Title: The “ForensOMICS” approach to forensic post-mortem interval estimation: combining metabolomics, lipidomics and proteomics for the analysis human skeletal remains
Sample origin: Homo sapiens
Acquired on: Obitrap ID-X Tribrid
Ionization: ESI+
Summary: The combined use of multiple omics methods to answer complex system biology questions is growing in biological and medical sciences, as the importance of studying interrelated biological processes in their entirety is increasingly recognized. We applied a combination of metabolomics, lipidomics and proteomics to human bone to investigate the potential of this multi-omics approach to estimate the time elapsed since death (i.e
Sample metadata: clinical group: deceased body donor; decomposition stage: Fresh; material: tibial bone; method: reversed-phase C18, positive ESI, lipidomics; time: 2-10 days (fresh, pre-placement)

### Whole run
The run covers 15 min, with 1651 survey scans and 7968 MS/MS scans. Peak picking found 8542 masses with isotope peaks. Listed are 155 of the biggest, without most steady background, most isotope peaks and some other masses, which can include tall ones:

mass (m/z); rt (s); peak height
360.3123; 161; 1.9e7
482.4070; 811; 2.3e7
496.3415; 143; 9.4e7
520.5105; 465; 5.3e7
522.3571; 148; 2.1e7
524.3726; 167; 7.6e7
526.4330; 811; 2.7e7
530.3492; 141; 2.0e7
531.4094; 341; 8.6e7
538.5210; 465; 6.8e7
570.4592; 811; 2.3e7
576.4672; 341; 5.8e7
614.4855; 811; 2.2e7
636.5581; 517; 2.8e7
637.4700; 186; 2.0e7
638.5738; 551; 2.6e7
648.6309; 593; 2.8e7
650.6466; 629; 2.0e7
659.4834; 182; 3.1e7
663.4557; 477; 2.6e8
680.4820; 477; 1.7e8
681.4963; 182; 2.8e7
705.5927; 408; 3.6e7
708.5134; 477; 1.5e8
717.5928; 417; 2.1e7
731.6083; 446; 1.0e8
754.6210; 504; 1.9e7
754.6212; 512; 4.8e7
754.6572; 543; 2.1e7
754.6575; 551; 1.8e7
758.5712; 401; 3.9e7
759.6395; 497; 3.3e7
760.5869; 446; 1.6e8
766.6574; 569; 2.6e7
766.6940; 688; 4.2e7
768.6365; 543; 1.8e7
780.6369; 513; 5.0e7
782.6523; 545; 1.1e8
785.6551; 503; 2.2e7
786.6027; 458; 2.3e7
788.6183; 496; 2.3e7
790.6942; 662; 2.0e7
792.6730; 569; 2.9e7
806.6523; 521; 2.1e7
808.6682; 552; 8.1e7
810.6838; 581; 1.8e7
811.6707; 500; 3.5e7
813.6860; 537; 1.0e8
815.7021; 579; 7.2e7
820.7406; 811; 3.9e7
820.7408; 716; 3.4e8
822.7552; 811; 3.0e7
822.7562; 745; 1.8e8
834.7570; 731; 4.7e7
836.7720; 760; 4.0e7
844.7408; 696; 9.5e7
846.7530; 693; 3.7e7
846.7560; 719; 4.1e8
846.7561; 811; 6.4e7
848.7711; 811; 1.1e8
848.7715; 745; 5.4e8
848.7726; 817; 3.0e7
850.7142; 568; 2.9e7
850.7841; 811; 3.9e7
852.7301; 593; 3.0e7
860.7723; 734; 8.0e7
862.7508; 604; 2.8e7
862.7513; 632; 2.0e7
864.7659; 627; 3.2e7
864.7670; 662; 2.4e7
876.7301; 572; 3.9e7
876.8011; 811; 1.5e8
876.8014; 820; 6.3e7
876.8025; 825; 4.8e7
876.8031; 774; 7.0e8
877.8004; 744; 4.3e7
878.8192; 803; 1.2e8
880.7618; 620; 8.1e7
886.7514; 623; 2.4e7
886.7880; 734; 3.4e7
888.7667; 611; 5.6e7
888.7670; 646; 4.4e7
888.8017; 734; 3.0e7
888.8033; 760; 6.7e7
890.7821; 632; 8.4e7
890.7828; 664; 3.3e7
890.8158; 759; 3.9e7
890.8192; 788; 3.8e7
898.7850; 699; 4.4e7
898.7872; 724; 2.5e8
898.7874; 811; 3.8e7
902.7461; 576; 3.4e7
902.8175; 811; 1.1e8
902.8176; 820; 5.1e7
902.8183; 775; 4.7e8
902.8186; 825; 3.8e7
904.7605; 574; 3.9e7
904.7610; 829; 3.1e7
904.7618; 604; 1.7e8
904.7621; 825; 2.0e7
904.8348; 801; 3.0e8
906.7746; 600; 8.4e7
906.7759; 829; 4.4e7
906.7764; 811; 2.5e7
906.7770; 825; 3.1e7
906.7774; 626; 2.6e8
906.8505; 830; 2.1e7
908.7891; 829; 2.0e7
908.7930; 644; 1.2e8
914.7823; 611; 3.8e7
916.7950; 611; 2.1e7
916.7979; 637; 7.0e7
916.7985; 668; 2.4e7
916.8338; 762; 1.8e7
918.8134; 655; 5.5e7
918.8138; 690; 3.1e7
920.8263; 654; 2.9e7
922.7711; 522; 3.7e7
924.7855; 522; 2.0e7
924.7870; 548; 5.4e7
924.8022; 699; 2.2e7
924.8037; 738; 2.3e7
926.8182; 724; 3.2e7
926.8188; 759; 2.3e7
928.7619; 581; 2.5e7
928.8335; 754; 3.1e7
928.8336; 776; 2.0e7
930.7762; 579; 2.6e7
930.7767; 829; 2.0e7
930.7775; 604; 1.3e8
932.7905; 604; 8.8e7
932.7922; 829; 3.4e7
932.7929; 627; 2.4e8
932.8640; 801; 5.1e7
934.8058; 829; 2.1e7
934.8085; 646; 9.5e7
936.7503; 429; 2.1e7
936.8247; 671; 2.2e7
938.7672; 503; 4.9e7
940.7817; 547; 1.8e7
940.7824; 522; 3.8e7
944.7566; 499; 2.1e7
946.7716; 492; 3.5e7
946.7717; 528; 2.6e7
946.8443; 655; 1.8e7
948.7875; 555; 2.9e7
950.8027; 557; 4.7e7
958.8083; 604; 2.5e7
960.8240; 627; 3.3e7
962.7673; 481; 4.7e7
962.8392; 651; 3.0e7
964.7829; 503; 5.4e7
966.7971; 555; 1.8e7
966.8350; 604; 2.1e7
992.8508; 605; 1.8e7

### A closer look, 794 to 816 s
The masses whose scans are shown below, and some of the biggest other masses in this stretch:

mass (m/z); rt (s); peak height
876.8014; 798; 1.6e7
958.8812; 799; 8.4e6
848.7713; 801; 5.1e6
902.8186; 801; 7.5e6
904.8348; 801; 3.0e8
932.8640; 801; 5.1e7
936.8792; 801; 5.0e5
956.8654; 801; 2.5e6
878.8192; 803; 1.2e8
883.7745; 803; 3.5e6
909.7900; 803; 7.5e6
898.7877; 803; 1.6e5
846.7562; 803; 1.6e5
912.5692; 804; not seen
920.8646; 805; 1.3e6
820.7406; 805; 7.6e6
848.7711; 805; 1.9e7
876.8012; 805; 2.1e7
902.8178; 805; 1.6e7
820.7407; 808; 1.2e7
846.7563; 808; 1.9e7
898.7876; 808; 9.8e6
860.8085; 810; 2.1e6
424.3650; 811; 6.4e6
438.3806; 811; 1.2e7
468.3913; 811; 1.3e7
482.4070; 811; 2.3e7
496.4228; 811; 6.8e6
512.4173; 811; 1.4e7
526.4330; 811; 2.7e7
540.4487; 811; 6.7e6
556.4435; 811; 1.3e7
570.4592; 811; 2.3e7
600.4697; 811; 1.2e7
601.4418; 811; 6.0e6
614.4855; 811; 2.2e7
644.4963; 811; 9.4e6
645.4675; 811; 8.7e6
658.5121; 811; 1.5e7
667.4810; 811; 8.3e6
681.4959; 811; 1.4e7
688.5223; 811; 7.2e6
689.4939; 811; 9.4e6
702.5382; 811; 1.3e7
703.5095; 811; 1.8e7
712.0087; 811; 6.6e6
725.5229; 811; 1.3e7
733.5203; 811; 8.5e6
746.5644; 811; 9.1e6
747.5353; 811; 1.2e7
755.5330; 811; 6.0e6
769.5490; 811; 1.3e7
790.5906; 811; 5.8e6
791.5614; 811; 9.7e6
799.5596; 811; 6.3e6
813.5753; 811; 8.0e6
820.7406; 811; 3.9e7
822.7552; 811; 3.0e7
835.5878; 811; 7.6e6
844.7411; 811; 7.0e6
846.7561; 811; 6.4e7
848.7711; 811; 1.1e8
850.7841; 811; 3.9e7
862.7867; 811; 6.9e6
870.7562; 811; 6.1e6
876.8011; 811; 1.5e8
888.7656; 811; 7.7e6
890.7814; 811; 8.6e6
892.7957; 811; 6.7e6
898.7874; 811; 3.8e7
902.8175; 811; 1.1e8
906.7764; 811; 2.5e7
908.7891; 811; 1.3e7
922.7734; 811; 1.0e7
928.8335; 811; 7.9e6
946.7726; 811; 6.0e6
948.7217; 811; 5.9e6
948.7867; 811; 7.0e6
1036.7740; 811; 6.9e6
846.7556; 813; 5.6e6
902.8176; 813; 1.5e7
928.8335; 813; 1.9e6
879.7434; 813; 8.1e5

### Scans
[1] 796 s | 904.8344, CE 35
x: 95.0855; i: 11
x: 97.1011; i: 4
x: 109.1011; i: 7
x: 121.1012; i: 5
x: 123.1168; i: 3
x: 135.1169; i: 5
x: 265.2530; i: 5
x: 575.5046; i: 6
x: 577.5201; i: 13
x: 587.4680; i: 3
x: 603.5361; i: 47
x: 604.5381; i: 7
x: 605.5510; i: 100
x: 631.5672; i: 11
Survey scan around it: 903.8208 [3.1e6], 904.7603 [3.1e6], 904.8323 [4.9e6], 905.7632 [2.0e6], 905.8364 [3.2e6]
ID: Lipid: TG 54:2 (C57H106O6, [M+NH4]+).
Annotated peaks: 631.5672 = C41H75O4+; 605.5510 = C39H73O4+; 603.5361 = C39H71O4+; 577.5201 = C37H69O4+; 575.5046 = C37H67O4+; 265.2530 = C18H33O+; 109.1011 = C8H13+; 95.0855 = C7H11+

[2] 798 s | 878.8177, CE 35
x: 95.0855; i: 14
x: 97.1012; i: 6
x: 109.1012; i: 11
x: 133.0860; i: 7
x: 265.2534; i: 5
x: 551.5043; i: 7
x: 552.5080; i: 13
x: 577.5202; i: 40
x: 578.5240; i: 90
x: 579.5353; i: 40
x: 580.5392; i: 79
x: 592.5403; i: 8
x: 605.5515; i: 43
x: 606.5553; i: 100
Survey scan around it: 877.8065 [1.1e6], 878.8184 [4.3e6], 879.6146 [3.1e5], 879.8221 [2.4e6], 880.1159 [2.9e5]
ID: Lipid: TG 52:1 (C55H104O6, [M+NH4]+).
Annotated peaks: 605.5515 = C39H73O4+; 579.5353 = C37H71O4+; 577.5202 = C37H69O4+; 551.5043 = C35H67O4+; 265.2534 = C18H33O+; 109.1012 = C8H13+; 97.1012 = C7H13+; 95.0855 = C7H11+

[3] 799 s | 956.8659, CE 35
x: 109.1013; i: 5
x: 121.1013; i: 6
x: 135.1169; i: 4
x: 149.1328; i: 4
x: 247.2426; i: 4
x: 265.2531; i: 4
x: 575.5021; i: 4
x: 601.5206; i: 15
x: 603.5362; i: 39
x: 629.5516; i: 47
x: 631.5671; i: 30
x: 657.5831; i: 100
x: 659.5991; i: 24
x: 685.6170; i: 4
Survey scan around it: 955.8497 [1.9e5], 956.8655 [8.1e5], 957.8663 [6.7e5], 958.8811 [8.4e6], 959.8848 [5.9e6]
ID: Lipid: TG 58:4 (C61H110O6, [M+NH4]+).
Annotated peaks: 659.5991 = C43H79O4+; 657.5831 = C43H77O4+; 631.5671 = C41H75O4+; 629.5516 = C41H73O4+; 603.5362 = C39H71O4+; 601.5206 = C39H69O4+; 575.5021 = C37H67O4+; 265.2531 = C18H33O+; 247.2426 = C18H31+; 109.1013 = C8H13+

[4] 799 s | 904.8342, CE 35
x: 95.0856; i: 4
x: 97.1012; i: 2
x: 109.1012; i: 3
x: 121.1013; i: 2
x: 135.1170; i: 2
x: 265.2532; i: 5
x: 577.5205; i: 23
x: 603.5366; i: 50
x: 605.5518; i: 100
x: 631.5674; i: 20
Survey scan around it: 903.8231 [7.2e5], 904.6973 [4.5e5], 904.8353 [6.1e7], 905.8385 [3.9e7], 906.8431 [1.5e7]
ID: [M+NH4]+ of TG 54:2, C57H106O6 (rule-based lipid annotation).
Annotated peaks: 631.5674 = C41H75O4+; 605.5518 = C39H73O4+; 603.5366 = C39H71O4+; 577.5205 = C37H69O4+; 265.2532 = C18H33O+; 95.0856 = C7H11+

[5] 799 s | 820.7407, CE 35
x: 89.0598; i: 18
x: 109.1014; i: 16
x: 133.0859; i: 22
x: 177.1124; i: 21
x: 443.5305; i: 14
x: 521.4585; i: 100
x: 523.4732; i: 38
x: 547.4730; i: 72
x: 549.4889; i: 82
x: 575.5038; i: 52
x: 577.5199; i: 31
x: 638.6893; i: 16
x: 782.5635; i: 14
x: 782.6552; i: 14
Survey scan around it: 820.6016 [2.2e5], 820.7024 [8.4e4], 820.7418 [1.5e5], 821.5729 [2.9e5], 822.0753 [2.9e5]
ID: C51H98NO6+; most likely C51H94O6 as [M+NH4]+. No structure assigned. Estimated probability 0.92. Likely class: Glycerolipids.
Annotated peaks: 577.5199 = C37H69O4+; 575.5038 = C37H67O4+; 549.4889 = C35H65O4+; 547.4730 = C35H63O4+; 523.4732 = C33H63O4+; 521.4585 = C33H61O4+; 109.1014 = C8H13+

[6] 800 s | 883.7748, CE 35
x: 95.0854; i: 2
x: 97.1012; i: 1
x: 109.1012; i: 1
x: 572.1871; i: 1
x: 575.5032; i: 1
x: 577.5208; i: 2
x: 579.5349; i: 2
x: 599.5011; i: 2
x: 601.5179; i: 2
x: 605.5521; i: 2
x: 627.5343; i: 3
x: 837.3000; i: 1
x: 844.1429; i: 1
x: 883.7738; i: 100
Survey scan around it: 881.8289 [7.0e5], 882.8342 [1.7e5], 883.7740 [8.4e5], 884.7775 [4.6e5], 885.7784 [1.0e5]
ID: C55H104NaO6+; most likely C55H104O6 as [M+Na]+. No structure assigned. Estimated probability 0.94. Likely class: Glycerolipids.
Annotated peaks: 883.7738 = precursor; 627.5343 = C39H72NaO4+; 605.5521 = C39H73O4+; 599.5011 = C37H68NaO4+; 577.5208 = C37H69O4+; 109.1012 = C8H13+; 97.1012 = C7H13+; 95.0854 = C7H11+

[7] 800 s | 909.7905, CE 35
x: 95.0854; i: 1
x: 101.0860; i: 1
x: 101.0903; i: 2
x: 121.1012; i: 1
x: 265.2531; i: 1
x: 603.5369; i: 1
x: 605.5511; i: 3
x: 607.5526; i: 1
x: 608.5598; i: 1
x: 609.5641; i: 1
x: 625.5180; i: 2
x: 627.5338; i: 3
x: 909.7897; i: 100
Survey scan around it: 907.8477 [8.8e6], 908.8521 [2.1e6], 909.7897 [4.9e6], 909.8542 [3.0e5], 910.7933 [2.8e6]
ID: Comes out with scan 1, and the two masses fit one molecule, C57H106O6, as [M+NH4]+ there and [M+Na]+ here. That would make the ion C57H106NaO6+.
Annotated peaks: 909.7897 = precursor; 625.5180 = C39H70NaO4+; 605.5511 = C39H73O4+; 603.5369 = C39H71O4+; 265.2531 = C18H33O+; 95.0854 = C7H11+

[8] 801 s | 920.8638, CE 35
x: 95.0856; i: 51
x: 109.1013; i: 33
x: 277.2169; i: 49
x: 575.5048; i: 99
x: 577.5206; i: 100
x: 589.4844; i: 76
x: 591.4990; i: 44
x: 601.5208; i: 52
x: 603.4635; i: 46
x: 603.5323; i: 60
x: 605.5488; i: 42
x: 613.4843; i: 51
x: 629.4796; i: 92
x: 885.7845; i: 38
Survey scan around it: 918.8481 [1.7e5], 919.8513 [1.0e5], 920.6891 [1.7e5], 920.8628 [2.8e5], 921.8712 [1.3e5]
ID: Ion formula probably C58H114NO6+.

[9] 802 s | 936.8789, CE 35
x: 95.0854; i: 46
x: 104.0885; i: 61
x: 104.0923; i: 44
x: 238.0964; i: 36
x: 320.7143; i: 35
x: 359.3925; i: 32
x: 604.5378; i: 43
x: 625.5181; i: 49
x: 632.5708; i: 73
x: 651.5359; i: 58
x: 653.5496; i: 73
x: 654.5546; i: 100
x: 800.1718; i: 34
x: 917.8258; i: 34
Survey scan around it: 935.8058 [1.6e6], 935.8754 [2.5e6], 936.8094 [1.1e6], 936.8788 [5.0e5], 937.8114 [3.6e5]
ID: Low-mass fragments fit 95.0854 C7H11+. The spectrum may be mixed.

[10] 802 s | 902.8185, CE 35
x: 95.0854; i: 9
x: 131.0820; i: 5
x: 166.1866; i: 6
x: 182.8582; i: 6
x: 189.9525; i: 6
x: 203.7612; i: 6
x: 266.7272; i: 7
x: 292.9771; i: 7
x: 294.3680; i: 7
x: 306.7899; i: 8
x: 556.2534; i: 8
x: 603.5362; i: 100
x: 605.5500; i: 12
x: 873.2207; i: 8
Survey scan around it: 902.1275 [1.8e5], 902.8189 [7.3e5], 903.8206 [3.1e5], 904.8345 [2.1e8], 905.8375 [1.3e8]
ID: Lipid: TG 54:3 (C57H104O6, [M+NH4]+). Sum composition; the individual chains are not resolved.
Annotated peaks: 605.5500 = C39H73O4+; 603.5362 = C39H71O4+; 95.0854 = C7H11+

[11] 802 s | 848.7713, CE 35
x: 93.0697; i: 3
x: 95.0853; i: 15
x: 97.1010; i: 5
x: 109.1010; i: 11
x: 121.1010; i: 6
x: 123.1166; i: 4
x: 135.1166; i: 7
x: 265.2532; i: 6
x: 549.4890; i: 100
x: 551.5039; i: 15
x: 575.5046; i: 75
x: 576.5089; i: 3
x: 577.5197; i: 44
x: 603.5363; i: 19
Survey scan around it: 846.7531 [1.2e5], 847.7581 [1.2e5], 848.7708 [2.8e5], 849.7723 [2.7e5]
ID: triacylglycerol; TG 50:2; C53H98O6; [M+NH4]+.
Annotated peaks: 603.5363 = C39H71O4+; 577.5197 = C37H69O4+; 575.5046 = C37H67O4+; 551.5039 = C35H67O4+; 549.4890 = C35H65O4+; 265.2532 = C18H33O+; 123.1166 = C9H15+; 109.1010 = C8H13+; 97.1010 = C7H13+; 95.0853 = C7H11+

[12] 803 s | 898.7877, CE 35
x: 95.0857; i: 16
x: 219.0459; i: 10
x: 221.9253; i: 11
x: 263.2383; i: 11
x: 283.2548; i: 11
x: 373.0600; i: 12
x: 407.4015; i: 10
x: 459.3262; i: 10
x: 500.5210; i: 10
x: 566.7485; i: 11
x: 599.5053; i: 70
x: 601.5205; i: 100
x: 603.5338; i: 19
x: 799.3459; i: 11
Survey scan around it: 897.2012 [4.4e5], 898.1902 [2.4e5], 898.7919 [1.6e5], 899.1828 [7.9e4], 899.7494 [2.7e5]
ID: Ion formula C55H105NNaO6+; adduct and structure open. This ion alone may not settle the call. Estimated probability 0.94.
Annotated peaks: 601.5205 = C39H69O4+; 500.5210 = C35H66N+; 95.0857 = C7H11+

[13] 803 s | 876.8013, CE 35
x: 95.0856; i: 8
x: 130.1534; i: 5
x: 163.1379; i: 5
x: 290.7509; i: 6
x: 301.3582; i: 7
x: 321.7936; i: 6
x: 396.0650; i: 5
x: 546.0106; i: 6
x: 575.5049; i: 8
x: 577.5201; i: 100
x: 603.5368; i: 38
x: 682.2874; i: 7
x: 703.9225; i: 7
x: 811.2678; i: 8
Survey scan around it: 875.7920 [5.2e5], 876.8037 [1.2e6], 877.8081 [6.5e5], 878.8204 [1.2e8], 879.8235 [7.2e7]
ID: triacylglycerol; TG 52:2; C55H102O6; [M+NH4]+. Sum composition; the individual chains are not resolved.
Annotated peaks: 603.5368 = C39H71O4+; 577.5201 = C37H69O4+; 575.5049 = C37H67O4+; 95.0856 = C7H11+

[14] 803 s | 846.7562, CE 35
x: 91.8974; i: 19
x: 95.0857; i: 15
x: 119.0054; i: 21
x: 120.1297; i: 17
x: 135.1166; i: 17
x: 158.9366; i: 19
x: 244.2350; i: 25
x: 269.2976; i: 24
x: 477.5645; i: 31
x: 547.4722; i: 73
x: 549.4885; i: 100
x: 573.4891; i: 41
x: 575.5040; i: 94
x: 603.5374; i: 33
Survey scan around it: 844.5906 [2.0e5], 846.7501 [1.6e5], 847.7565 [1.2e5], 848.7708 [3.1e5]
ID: [M+NH4]+ of TG 50:3, C53H96O6 (rule-based lipid annotation).
Annotated peaks: 603.5374 = C39H71O4+; 575.5040 = C37H67O4+; 573.4891 = C37H65O4+; 549.4885 = C35H65O4+; 547.4722 = C35H63O4+; 95.0857 = C7H11+

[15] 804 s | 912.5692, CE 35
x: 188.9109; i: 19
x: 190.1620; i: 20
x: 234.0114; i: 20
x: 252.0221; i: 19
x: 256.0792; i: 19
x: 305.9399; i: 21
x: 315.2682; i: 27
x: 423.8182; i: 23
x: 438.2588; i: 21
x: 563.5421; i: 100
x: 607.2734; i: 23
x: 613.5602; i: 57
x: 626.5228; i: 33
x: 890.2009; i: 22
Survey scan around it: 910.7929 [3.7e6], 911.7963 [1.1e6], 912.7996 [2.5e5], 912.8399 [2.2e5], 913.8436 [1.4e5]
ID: No confident match or formula.

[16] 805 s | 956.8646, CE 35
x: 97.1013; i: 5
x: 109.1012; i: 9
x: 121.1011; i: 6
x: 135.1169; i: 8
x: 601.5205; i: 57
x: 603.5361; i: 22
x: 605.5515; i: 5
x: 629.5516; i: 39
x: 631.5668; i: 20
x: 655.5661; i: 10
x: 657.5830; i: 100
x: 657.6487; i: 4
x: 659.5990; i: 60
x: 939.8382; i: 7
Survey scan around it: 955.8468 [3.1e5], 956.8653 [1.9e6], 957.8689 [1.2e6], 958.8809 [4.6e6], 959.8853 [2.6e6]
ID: [M+NH4]+ of TG 58:4, C61H110O6 (rule-based lipid annotation).
Annotated peaks: 939.8382 = C61H111O6+; 659.5990 = C43H79O4+; 657.5830 = C43H77O4+; 655.5661 = C43H75O4+; 631.5668 = C41H75O4+; 629.5516 = C41H73O4+; 605.5515 = C39H73O4+; 603.5361 = C39H71O4+; 601.5205 = C39H69O4+; 109.1012 = C8H13+; 97.1013 = C7H13+

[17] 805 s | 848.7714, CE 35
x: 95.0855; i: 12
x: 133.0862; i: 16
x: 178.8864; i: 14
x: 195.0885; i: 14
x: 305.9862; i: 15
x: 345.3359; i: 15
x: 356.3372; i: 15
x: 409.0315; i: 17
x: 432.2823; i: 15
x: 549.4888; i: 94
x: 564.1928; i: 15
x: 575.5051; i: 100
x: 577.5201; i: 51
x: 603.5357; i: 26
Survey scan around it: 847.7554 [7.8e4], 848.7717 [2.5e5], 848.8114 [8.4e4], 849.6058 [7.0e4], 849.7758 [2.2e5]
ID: Level 3: TG 50:2 | C53H98O6 | [M+NH4]+. Only the total of carbons and double bonds is known.
Annotated peaks: 603.5357 = C39H71O4+; 577.5201 = C37H69O4+; 575.5051 = C37H67O4+; 549.4888 = C35H65O4+; 345.3359 = C21H45O3+; 195.0885 = C10H13NO3+•; 95.0855 = C7H11+

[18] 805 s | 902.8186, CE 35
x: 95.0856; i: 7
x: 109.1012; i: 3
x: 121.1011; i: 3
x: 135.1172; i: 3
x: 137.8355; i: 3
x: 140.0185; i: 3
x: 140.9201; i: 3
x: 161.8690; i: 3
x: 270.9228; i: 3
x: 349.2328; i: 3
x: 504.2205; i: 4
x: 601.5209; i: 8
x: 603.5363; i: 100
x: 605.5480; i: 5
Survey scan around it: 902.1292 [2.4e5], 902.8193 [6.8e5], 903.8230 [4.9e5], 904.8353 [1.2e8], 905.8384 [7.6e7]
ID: [M+NH4]+ of TG 54:3, C57H104O6 (rule-based lipid annotation).
Annotated peaks: 603.5363 = C39H71O4+; 601.5209 = C39H69O4+; 95.0856 = C7H11+

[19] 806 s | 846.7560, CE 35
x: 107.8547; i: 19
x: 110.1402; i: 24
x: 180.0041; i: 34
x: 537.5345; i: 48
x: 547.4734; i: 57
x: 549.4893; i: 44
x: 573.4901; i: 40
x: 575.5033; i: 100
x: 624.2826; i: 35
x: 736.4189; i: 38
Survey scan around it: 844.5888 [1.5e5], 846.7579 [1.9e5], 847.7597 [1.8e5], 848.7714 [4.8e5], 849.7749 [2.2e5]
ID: Level 3: TG 50:3 | C53H96O6 | [M+NH4]+.
Annotated peaks: 575.5033 = C37H67O4+; 573.4901 = C37H65O4+; 549.4893 = C35H65O4+; 547.4734 = C35H63O4+

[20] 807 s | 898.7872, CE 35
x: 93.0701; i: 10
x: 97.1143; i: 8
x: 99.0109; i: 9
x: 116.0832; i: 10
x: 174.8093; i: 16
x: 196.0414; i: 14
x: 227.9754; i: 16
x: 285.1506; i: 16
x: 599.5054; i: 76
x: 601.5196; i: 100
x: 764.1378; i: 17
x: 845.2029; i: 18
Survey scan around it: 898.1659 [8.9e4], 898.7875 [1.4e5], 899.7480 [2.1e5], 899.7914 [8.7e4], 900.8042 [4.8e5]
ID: C57H104NO6+; most likely C57H100O6 as [M+NH4]+. No structure assigned. Estimated probability 1.00. Likely class: Glycerolipids.
Annotated peaks: 601.5196 = C39H69O4+; 599.5054 = C39H67O4+; 285.1506 = C21H19N+•; 93.0701 = C7H9+

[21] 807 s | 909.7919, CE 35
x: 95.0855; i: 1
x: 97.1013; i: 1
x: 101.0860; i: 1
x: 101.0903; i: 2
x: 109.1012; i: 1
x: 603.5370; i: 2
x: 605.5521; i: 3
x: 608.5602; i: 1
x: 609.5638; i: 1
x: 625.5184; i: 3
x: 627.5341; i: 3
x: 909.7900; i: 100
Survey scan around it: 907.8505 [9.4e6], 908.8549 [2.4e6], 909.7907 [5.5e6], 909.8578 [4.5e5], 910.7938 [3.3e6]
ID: Elutes with scan 1, and the two masses fit one molecule, C57H106O6, as [M+NH4]+ there and [M+Na]+ here. That would make the ion C57H106NaO6+.
Annotated peaks: 909.7900 = precursor; 625.5184 = C39H70NaO4+; 605.5521 = C39H73O4+; 603.5370 = C39H71O4+; 109.1012 = C8H13+; 97.1013 = C7H13+; 95.0855 = C7H11+

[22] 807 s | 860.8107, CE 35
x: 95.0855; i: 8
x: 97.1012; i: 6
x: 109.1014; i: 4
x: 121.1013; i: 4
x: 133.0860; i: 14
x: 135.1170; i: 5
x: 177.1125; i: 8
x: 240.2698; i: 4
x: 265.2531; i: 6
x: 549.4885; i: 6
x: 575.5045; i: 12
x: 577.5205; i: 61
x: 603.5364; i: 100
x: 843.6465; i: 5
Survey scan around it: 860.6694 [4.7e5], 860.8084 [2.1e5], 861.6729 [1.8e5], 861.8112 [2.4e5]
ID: C55H106NO5+; most likely C55H102O5 as [M+NH4]+. No structure assigned. Estimated probability 0.96. Likely class: Glycerolipids.
Annotated peaks: 603.5364 = C39H71O4+; 577.5205 = C37H69O4+; 575.5045 = C37H67O4+; 549.4885 = C35H65O4+; 265.2531 = C18H33O+; 240.2698 = C16H34N+; 109.1014 = C8H13+; 97.1012 = C7H13+; 95.0855 = C7H11+

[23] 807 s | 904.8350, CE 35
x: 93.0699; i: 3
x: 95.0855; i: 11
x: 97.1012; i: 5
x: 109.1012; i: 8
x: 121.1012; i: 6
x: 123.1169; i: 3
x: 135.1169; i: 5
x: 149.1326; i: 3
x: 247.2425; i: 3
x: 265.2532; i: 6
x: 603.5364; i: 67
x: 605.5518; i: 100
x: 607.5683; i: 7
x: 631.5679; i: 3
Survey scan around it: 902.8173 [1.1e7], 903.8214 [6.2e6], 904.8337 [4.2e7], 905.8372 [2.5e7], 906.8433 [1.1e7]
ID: triacylglycerol; TG 54:2; C57H106O6; [M+NH4]+. Only the total of carbons and double bonds is known.
Annotated peaks: 607.5683 = C39H75O4+; 605.5518 = C39H73O4+; 603.5364 = C39H71O4+; 265.2532 = C18H33O+; 109.1012 = C8H13+; 97.1012 = C7H13+; 95.0855 = C7H11+

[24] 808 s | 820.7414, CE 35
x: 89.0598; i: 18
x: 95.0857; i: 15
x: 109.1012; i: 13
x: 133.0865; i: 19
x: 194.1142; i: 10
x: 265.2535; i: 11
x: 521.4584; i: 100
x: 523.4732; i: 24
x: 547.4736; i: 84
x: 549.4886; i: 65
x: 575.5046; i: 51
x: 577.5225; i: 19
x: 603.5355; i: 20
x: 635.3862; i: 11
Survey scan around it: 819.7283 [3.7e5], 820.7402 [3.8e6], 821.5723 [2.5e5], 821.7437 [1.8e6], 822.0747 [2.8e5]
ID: Level 3: TG 48:2 | C51H94O6 | [M+NH4]+. Sum composition; the individual chains are not resolved.
Annotated peaks: 603.5355 = C39H71O4+; 575.5046 = C37H67O4+; 549.4886 = C35H65O4+; 547.4736 = C35H63O4+; 523.4732 = C33H63O4+; 521.4584 = C33H61O4+; 265.2535 = C18H33O+; 109.1012 = C8H13+; 95.0857 = C7H11+

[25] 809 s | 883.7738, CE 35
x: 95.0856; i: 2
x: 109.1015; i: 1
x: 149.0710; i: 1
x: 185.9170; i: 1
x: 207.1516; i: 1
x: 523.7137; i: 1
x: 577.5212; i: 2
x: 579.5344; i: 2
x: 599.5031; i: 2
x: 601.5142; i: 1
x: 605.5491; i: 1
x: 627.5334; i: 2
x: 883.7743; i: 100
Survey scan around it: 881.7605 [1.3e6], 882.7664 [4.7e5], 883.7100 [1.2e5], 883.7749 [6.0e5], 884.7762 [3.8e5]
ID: C55H104NaO6+; most likely C55H104O6 as [M+Na]+. No structure assigned. Estimated probability 0.93. Likely class: Glycerolipids.
Annotated peaks: 883.7743 = precursor; 627.5334 = C39H72NaO4+; 599.5031 = C37H68NaO4+; 577.5212 = C37H69O4+; 109.1015 = C8H13+; 95.0856 = C7H11+

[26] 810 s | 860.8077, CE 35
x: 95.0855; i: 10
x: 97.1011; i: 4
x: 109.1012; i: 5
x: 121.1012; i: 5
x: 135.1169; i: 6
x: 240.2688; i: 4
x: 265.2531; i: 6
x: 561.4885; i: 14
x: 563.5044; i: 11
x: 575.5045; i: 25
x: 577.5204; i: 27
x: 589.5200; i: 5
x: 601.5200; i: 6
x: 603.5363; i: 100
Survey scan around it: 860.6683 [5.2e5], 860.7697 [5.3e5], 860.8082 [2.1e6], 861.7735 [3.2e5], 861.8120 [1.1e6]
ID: C55H106NO5+; most likely C55H102O5 as [M+NH4]+. No structure assigned. Estimated probability 0.95. Likely class: Glycerolipids.
Annotated peaks: 603.5363 = C39H71O4+; 589.5200 = C38H69O4+; 577.5204 = C37H69O4+; 575.5045 = C37H67O4+; 563.5044 = C36H67O4+; 561.4885 = C36H65O4+; 265.2531 = C18H33O+; 240.2688 = C16H34N+; 109.1012 = C8H13+; 95.0855 = C7H11+

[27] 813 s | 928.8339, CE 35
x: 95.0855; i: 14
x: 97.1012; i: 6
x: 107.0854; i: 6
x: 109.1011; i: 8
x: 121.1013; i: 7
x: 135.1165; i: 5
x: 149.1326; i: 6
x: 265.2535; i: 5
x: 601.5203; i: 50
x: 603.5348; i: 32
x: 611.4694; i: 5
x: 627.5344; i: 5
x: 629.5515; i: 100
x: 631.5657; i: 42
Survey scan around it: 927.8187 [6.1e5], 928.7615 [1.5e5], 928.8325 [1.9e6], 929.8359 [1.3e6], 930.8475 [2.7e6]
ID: triacylglycerol; TG 56:4; C59H106O6; [M+NH4]+.
Annotated peaks: 631.5657 = C41H75O4+; 629.5515 = C41H73O4+; 627.5344 = C41H71O4+; 603.5348 = C39H71O4+; 601.5203 = C39H69O4+; 265.2535 = C18H33O+; 149.1326 = C11H17+; 109.1011 = C8H13+; 107.0854 = C8H11+; 97.1012 = C7H13+; 95.0855 = C7H11+

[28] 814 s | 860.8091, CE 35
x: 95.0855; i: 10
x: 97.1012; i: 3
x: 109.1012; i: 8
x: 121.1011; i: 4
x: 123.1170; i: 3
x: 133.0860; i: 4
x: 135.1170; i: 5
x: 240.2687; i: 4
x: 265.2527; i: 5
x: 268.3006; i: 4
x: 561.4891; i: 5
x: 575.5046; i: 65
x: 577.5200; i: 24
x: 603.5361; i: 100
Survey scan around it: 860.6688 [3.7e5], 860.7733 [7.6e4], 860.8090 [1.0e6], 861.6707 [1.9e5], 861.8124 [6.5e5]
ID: C55H106NO5+; most likely C55H102O5 as [M+NH4]+. No structure assigned. Estimated probability 0.96. Likely class: Glycerolipids.
Annotated peaks: 603.5361 = C39H71O4+; 577.5200 = C37H69O4+; 575.5046 = C37H67O4+; 561.4891 = C36H65O4+; 265.2527 = C18H33O+; 109.1012 = C8H13+; 95.0855 = C7H11+

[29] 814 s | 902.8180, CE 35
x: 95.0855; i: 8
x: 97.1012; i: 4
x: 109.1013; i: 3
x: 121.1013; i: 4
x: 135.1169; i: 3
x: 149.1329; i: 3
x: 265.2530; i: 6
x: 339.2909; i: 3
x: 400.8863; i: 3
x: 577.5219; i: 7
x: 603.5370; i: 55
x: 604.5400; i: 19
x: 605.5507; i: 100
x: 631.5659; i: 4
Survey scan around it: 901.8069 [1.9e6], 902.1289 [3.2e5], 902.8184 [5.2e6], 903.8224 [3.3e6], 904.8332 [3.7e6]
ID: Lipid: TG 54:3 (C57H104O6, [M+NH4]+).
Annotated peaks: 631.5659 = C41H75O4+; 605.5507 = C39H73O4+; 603.5370 = C39H71O4+; 577.5219 = C37H69O4+; 265.2530 = C18H33O+; 95.0855 = C7H11+

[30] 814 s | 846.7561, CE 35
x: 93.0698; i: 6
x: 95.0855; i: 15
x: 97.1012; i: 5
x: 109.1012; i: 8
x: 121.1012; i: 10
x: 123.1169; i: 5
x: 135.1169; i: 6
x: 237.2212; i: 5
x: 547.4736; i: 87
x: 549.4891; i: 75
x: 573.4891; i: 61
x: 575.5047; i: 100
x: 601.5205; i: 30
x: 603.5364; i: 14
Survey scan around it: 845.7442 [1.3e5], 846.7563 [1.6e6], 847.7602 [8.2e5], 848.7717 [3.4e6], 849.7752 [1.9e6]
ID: Lipid: TG 50:3 (C53H96O6, [M+NH4]+). Only the total of carbons and double bonds is known.
Annotated peaks: 603.5364 = C39H71O4+; 601.5205 = C39H69O4+; 575.5047 = C37H67O4+; 573.4891 = C37H65O4+; 549.4891 = C35H65O4+; 547.4736 = C35H63O4+; 237.2212 = C16H29O+; 123.1169 = C9H15+; 109.1012 = C8H13+; 97.1012 = C7H13+; 95.0855 = C7H11+; 93.0698 = C7H9+

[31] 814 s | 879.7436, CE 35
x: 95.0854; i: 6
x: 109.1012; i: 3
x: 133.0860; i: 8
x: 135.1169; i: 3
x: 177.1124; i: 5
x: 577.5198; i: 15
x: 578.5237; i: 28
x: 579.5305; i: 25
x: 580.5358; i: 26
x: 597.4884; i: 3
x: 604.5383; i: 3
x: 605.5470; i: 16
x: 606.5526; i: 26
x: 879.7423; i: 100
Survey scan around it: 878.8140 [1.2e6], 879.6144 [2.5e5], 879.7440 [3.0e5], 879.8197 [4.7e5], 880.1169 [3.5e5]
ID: Ion formula probably C55H100NaO6+.
Annotated peaks: 879.7423 = precursor; 605.5470 = C37H74NaO4+; 579.5305 = C35H72NaO4+; 577.5198 = C37H69O4+; 109.1012 = C8H13+; 95.0854 = C7H11+

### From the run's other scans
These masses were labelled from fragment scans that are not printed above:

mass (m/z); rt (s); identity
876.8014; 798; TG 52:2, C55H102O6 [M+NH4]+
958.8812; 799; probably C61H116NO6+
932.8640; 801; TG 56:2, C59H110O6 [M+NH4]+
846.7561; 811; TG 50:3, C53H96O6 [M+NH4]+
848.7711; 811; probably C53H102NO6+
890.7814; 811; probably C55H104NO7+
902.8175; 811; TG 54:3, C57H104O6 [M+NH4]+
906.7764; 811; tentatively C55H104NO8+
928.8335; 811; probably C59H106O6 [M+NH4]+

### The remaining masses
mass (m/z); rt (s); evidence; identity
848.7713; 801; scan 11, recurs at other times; TG 50:2, C53H98O6 [M+NH4]+ (perhaps background, or a peak's tail)
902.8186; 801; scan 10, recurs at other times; TG 54:3, C57H104O6 [M+NH4]+ (perhaps background, or a peak's tail)
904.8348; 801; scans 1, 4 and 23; TG 54:2, C57H106O6 [M+NH4]+
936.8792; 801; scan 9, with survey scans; probably an isotope peak of 932.8640
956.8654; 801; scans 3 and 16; TG 58:4, C61H110O6 [M+NH4]+
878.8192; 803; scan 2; TG 52:1, C55H104O6 [M+NH4]+
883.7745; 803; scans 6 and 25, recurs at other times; probably C55H104O6 [M+Na]+ (perhaps background, or a peak's tail)
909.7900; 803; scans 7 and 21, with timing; probably [M+Na]+ of the molecule that gives 904.8348 (TG 54:2)
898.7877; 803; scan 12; probably C55H105NNaO6+
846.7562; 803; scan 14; TG 50:3, C53H96O6 [M+NH4]+
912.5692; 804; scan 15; unknown
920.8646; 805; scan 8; tentatively C58H114NO6+
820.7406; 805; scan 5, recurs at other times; probably C51H94O6 [M+NH4]+ (perhaps background, or a peak's tail)
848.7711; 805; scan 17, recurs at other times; TG 50:2, C53H98O6 [M+NH4]+ (perhaps background, or a peak's tail)
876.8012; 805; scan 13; TG 52:2, C55H102O6 [M+NH4]+
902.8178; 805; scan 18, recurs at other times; TG 54:3, C57H104O6 [M+NH4]+ (perhaps background, or a peak's tail)
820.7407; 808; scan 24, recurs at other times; TG 48:2, C51H94O6 [M+NH4]+ (perhaps background, or a peak's tail)
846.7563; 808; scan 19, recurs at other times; TG 50:3, C53H96O6 [M+NH4]+ (perhaps background, or a peak's tail)
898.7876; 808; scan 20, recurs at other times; probably C57H100O6 [M+NH4]+ (perhaps background, or a peak's tail)
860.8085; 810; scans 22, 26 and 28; probably C55H102O5 [M+NH4]+
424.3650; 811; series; probably a PEG-type polymer or detergent, in a series with steps of C2H4O
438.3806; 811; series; probably a PEG-type polymer or detergent, in a series with steps of C2H4O
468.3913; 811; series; probably a PEG-type polymer or detergent, in a series with steps of C2H4O
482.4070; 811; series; probably a PEG-type polymer or detergent, in a series with steps of C2H4O
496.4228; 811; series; probably a PEG-type polymer or detergent, in a series with steps of C2H4O
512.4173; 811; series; probably a PEG-type polymer or detergent, in a series with steps of C2H4O
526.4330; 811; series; probably a PEG-type polymer or detergent, in a series with steps of C2H4O
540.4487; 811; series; probably a PEG-type polymer or detergent, in a series with steps of C2H4O
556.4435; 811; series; probably a PEG-type polymer or detergent, in a series with steps of C2H4O
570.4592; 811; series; probably a PEG-type polymer or detergent, in a series with steps of C2H4O
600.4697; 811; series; probably a PEG-type polymer or detergent, in a series with steps of C2H4O
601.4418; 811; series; probably a PEG-type polymer or detergent, in a series with steps of C2H4O
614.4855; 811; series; probably a PEG-type polymer or detergent, in a series with steps of C2H4O
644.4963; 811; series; probably a PEG-type polymer or detergent, in a series with steps of C2H4O
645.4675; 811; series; probably a PEG-type polymer or detergent, in a series with steps of C2H4O
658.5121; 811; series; probably a PEG-type polymer or detergent, in a series with steps of C2H4O
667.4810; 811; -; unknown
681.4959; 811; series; probably a PEG-type polymer or detergent, in a series with steps of C2H4O
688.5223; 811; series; probably a PEG-type polymer or detergent, in a series with steps of C2H4O
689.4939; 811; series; probably a PEG-type polymer or detergent, in a series with steps of C2H4O
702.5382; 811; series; probably a PEG-type polymer or detergent, in a series with steps of C2H4O
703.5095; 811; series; probably a PEG-type polymer or detergent, in a series with steps of C2H4O
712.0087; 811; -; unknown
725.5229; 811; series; probably a PEG-type polymer or detergent, in a series with steps of C2H4O
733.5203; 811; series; probably a PEG-type polymer or detergent, in a series with steps of C2H4O
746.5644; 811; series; probably a PEG-type polymer or detergent, in a series with steps of C2H4O
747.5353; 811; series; probably a PEG-type polymer or detergent, in a series with steps of C2H4O
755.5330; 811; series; probably a PEG-type polymer or detergent, in a series with steps of C2H4O
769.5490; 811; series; probably a PEG-type polymer or detergent, in a series with steps of C2H4O
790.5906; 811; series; probably a PEG-type polymer or detergent, in a series with steps of C2H4O
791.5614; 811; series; probably a PEG-type polymer or detergent, in a series with steps of C2H4O
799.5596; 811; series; probably a PEG-type polymer or detergent, in a series with steps of C2H4O
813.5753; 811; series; probably a PEG-type polymer or detergent, in a series with steps of C2H4O
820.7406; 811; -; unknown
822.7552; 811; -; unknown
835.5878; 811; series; probably a PEG-type polymer or detergent, in a series with steps of C2H4O
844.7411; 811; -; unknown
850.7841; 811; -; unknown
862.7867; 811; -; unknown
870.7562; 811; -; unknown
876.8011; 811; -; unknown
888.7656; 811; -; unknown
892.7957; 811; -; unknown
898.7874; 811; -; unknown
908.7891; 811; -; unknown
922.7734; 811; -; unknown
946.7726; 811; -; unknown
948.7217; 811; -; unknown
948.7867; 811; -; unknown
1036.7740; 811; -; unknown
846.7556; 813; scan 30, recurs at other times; TG 50:3, C53H96O6 [M+NH4]+ (perhaps background, or a peak's tail)
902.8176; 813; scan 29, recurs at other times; TG 54:3, C57H104O6 [M+NH4]+ (perhaps background, or a peak's tail)
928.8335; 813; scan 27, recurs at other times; TG 56:4, C59H106O6 [M+NH4]+ (perhaps background, or a peak's tail)
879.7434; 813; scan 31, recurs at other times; tentatively C55H100NaO6+ (perhaps background, or a peak's tail)

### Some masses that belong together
- At 801 s, 2 masses probably come from one molecule, TG 54:2 (C57H106O6): 904.8348 [M+NH4]+ and 909.7900 [M+Na]+.